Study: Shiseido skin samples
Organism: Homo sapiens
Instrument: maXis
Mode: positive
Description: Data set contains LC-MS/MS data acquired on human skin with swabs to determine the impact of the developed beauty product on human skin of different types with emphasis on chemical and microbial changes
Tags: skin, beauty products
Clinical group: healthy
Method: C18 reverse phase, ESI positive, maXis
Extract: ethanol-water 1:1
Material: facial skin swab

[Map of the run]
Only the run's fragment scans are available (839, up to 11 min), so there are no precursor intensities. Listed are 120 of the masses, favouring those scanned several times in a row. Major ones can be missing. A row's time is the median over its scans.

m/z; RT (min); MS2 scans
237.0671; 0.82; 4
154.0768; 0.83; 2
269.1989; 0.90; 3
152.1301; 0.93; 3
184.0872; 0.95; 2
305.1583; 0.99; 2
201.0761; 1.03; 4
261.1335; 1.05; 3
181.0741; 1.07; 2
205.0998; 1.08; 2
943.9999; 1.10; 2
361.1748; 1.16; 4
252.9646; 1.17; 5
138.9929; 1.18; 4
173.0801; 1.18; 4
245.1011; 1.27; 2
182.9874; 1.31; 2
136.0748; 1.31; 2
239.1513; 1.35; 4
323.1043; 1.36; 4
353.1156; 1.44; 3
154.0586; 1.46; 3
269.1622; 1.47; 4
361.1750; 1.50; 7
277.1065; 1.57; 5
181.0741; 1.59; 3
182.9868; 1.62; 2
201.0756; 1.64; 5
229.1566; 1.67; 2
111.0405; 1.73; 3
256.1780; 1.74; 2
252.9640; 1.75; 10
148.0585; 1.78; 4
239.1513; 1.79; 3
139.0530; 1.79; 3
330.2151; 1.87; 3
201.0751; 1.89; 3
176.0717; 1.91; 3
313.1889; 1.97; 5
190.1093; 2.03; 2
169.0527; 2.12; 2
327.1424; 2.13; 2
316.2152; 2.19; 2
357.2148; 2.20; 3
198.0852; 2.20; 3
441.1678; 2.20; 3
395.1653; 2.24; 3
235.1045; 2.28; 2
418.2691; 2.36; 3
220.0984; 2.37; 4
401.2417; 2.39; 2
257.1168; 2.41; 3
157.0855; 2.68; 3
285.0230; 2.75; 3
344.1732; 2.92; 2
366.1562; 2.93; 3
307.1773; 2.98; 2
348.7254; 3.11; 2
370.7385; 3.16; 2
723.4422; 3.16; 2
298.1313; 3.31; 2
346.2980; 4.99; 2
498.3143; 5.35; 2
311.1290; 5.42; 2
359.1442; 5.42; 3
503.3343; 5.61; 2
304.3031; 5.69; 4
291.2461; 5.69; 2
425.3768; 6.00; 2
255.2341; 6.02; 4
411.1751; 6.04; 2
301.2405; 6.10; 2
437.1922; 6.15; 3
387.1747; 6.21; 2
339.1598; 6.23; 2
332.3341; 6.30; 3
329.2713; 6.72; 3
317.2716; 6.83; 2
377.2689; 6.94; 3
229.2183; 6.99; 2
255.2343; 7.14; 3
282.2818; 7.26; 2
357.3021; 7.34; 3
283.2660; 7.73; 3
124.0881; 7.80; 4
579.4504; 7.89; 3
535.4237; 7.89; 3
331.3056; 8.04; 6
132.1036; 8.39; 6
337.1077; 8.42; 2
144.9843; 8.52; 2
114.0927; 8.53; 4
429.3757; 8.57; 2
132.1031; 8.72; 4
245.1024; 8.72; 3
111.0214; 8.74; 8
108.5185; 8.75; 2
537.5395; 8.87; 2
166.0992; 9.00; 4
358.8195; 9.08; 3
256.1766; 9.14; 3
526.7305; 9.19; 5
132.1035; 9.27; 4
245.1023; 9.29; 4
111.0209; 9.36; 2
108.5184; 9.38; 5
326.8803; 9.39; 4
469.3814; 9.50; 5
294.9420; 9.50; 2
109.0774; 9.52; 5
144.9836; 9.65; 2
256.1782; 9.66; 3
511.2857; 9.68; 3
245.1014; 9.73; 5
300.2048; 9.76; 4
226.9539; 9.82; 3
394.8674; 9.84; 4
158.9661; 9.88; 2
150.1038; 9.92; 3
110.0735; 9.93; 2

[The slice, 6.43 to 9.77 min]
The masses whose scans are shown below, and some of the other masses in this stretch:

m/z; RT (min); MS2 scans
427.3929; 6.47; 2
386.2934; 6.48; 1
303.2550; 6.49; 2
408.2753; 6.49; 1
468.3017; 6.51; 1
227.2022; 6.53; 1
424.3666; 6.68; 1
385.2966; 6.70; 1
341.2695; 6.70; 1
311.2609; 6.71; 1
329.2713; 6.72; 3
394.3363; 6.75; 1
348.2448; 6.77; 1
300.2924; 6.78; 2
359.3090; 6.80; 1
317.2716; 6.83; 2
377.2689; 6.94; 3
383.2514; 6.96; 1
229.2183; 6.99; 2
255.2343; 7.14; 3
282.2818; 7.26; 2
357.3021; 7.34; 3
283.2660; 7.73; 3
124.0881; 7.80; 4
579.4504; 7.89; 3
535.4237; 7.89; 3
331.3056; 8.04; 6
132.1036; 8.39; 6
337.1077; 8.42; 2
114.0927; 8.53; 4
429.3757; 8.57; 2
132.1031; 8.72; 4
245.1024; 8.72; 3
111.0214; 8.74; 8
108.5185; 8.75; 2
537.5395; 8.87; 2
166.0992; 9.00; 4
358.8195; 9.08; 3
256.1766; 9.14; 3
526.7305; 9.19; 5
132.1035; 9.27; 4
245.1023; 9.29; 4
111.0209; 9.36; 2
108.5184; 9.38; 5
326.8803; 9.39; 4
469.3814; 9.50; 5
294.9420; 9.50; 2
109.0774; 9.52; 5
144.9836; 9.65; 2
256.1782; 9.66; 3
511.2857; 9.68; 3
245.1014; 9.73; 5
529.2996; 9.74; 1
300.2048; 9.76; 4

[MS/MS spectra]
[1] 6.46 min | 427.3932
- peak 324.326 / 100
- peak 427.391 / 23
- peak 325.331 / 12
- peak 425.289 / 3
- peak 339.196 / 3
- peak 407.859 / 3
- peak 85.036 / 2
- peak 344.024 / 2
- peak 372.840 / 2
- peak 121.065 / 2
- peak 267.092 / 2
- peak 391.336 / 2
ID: [M+H]+ of C25H50N2O3; a weak lead is carboxymethyl-dimethyl-[3-(octadecanoylamino)propyl]azanium, CCCCCCCCCCCCCCCCCC(=O)NCCC[N+](C)(C)CC(=O)[O-] or something close to it.
Annotated peaks:
- 324.326 C21H42NO+
- 427.391 C25H51N2O3+ (precursor)

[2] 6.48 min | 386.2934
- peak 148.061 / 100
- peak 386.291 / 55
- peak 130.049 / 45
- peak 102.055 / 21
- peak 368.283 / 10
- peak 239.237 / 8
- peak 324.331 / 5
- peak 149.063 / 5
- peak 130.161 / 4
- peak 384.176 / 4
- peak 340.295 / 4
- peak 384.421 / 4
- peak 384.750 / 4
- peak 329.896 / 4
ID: [M+H]+ of C21H39NO5; probably N-Palmitoyl glutamic acid, CCCCCCCCCCCCCCCC(=O)NC(CCC(=O)O)C(=O)O or a near isomer. Likely class: Carboxylic acids and derivatives.
Annotated peaks:
- 102.055 C4H8NO2+
- 130.049 C5H8NO3+
- 130.161 C8H20N+
- 148.061 C5H10NO4+
- 239.237 C16H31O+
- 368.283 C21H38NO4+ loss of H2O
- 386.291 C21H40NO5+ (precursor)

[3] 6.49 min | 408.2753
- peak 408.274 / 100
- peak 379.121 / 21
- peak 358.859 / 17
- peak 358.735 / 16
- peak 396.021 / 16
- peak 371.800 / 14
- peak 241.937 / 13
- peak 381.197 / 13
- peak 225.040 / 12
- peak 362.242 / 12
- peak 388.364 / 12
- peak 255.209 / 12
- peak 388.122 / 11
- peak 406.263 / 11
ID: Elutes with scan 2, and the two masses fit one molecule, C21H39NO5, as [M+H]+ there and [M+Na]+ here. So this ion is probably C21H39NNaO5+.

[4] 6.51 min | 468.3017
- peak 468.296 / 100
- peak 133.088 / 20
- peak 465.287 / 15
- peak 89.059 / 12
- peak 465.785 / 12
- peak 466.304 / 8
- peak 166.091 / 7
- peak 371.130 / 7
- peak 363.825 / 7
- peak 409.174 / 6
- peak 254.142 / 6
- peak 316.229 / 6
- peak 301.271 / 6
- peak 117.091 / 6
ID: Low-mass fragments fit 89.059 C4H9O2+.

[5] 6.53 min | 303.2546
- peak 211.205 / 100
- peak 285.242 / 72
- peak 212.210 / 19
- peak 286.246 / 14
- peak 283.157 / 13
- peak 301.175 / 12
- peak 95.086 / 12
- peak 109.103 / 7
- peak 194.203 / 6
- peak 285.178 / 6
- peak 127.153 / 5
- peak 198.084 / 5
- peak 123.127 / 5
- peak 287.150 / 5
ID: Likely the lipid MG 14:0 (C17H34O4, [M+H]+). A better scan would help confirm this.
Annotated peaks:
- 95.086 C7H11+
- 109.103 C8H13+
- 211.205 C14H27O+ loss of C3H8O3
- 285.242 C17H33O3+ loss of H2O

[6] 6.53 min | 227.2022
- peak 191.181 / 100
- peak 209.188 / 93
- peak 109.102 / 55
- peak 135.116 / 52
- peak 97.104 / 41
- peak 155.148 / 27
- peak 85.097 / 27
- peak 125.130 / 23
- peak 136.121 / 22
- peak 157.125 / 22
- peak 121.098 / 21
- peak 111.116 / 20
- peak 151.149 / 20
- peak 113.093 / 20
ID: The ion is C14H27O2+. Much of the strong signal is not assigned to this ion.

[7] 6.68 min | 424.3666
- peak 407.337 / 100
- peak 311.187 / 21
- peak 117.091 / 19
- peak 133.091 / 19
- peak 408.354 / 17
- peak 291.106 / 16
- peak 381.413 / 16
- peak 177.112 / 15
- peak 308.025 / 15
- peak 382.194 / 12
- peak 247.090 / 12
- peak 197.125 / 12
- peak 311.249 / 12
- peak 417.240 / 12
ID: Ion formula probably C22H50NO6+. A better scan would help confirm this. Much of the strong signal is not assigned to this ion.

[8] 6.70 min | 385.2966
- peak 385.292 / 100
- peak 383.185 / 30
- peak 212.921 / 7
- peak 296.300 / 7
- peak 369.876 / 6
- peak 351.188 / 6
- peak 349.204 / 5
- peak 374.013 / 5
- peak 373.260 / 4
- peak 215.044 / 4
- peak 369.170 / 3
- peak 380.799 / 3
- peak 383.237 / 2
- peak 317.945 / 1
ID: The ion is C20H42NaO5+. This ion alone may not settle the call.

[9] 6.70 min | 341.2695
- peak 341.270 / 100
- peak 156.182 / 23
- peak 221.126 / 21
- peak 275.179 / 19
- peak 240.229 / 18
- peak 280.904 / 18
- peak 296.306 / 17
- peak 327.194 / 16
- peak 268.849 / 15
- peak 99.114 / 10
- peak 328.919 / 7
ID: Ion formula probably C18H38NaO4+. This ion alone may not settle the call.

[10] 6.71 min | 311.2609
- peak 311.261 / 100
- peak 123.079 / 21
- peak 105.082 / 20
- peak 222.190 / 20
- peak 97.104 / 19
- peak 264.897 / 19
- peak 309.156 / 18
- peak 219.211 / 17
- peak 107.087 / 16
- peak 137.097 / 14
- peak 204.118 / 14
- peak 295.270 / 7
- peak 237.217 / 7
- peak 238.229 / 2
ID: Ion formula probably C19H35O3+. This ion alone may not settle the call.

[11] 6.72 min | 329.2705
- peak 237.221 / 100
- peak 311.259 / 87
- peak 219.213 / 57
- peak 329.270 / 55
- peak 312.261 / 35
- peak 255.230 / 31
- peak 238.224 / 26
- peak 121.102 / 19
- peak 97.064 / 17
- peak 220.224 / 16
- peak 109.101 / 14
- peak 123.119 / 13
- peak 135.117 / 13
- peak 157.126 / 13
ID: C19H37O4+; most likely C19H36O4 as [M+H]+. No structure assigned.
Annotated peaks:
- 97.064 C6H9O+
- 109.101 C8H13+
- 121.102 C9H13+
- 123.119 C9H15+
- 135.117 C10H15+
- 219.213 C16H27+
- 237.221 C16H29O+ loss of C3H8O3
- 255.230 C16H31O2+ loss of C3H6O2
- 311.259 C19H35O3+ loss of H2O
- 329.270 C19H37O4+ (precursor)

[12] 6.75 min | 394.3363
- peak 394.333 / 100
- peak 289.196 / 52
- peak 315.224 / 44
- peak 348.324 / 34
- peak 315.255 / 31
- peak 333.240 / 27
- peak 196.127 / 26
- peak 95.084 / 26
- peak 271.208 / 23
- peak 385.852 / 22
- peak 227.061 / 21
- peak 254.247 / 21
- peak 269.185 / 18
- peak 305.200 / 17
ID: Ion formula probably C24H44NO3+. A better scan would help confirm this. Much of the strong signal is not assigned to this ion.

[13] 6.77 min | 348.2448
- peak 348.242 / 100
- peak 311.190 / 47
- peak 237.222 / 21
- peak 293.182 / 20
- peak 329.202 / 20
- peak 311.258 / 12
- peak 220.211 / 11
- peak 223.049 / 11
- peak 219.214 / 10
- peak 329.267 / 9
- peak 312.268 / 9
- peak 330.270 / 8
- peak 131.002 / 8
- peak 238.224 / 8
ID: Precursor loses HCl to 312.268.

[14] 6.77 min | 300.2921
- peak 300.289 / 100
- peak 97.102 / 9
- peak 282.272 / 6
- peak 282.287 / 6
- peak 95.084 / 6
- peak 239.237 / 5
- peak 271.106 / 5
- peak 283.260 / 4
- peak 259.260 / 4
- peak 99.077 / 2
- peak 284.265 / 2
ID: The ion is C18H38NO2+.

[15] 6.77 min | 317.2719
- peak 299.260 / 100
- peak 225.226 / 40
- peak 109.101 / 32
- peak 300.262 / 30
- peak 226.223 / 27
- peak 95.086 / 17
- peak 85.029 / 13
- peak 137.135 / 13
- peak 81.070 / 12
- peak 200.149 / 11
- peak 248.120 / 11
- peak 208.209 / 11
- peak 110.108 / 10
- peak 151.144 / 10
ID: C18H37O4+; most likely C18H36O4 as [M+H]+. No structure assigned.
Annotated peaks:
- 81.070 C6H9+
- 85.029 C4H5O2+
- 95.086 C7H11+
- 109.101 C8H13+
- 299.260 C18H35O3+ loss of H2O

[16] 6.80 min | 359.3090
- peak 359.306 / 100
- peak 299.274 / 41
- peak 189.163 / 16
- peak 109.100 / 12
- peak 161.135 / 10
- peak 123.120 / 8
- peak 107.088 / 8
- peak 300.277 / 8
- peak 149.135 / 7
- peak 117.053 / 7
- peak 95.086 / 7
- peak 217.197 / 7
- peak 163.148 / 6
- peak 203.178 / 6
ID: Low-mass fragments fit 95.086 C7H11+.

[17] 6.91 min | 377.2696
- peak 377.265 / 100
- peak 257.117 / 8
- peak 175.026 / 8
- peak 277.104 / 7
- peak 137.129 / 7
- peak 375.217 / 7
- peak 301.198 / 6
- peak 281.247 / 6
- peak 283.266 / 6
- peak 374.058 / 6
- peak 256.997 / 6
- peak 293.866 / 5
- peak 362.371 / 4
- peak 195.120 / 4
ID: Ion formula probably C21H38NaO4+. This ion alone may not settle the call.

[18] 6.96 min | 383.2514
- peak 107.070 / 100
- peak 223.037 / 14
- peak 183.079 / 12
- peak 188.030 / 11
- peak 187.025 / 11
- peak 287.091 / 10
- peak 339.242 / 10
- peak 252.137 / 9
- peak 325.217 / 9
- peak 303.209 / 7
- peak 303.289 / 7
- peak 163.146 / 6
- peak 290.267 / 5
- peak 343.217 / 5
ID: [M+H]+ of C18H38O6S; a weak lead is 2-(2-tetradecoxyethoxy)ethyl hydrogen sulfate, CCCCCCCCCCCCCCOCCOCCOS(=O)(=O)O or something close to it. A better scan would help confirm this.
Annotated peaks:
- 107.070 C4H11O3+
- 303.289 C18H39O3+ loss of SO3

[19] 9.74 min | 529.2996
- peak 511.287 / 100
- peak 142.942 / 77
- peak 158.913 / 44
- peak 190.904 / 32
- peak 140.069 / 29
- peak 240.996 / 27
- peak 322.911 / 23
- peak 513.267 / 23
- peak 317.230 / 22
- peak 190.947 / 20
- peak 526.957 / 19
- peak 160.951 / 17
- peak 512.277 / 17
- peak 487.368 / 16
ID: Precursor loses NH3 to 512.277, H2O to 511.287.

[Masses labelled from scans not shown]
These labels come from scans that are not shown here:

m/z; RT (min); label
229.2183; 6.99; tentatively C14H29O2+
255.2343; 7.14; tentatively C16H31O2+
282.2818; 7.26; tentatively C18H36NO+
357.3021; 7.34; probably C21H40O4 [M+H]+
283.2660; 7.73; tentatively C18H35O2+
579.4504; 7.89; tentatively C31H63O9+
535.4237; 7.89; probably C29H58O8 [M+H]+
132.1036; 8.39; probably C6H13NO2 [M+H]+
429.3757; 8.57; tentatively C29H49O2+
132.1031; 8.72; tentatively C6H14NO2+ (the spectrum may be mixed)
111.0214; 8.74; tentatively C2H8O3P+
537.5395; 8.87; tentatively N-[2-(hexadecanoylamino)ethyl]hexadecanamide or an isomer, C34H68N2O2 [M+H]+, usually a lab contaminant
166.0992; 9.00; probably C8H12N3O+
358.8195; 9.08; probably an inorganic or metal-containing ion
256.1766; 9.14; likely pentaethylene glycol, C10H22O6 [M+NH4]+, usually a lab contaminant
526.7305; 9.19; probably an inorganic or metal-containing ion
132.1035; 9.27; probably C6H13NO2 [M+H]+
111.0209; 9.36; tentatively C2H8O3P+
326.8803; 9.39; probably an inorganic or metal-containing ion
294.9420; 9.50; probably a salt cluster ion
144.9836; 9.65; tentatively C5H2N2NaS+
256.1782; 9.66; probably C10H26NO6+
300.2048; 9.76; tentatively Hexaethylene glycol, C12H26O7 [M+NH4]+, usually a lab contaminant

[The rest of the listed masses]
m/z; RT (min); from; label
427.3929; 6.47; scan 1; tentatively carboxymethyl-dimethyl-[3-(octadecanoylamino)propyl]azanium or an isomer, C25H50N2O3 [M+H]+, usually a lab contaminant
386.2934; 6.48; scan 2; likely N-Palmitoyl glutamic acid or an isomer, C21H39NO5 [M+H]+
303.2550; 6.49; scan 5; likely MG 14:0, C17H34O4 [M+H]+
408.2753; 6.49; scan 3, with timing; probably [M+Na]+ of the molecule that gives 386.2934 (likely N-Palmitoyl glutamic acid or an isomer)
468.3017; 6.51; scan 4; unassigned
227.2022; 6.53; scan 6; probably C14H27O2+ (the spectrum may be mixed)
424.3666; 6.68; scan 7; tentatively C22H50NO6+ (the spectrum may be mixed)
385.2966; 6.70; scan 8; probably C20H42NaO5+
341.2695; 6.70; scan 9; tentatively C18H38NaO4+
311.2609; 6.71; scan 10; tentatively C19H35O3+
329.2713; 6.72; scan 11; probably C19H36O4 [M+H]+
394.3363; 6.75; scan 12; tentatively C24H44NO3+ (the spectrum may be mixed)
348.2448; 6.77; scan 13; unassigned
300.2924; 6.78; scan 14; probably C18H38NO2+
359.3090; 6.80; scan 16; unassigned
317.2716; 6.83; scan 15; probably C18H36O4 [M+H]+
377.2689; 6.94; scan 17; tentatively C21H38NaO4+
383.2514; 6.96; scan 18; tentatively 2-(2-tetradecoxyethoxy)ethyl hydrogen sulfate or an isomer, C18H38O6S [M+H]+, usually a lab contaminant
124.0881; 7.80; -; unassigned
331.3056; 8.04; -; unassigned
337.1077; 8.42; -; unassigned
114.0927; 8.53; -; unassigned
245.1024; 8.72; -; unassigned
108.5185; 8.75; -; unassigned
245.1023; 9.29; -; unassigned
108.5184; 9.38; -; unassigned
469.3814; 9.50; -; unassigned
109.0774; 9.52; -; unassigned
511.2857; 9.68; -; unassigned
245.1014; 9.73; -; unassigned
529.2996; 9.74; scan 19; unassigned

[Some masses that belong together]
- At 6.48 min, 2 masses probably come from one molecule, likely N-Palmitoyl glutamic acid or an isomer (C21H39NO5): 386.2934 [M+H]+ and 408.2753 [M+Na]+.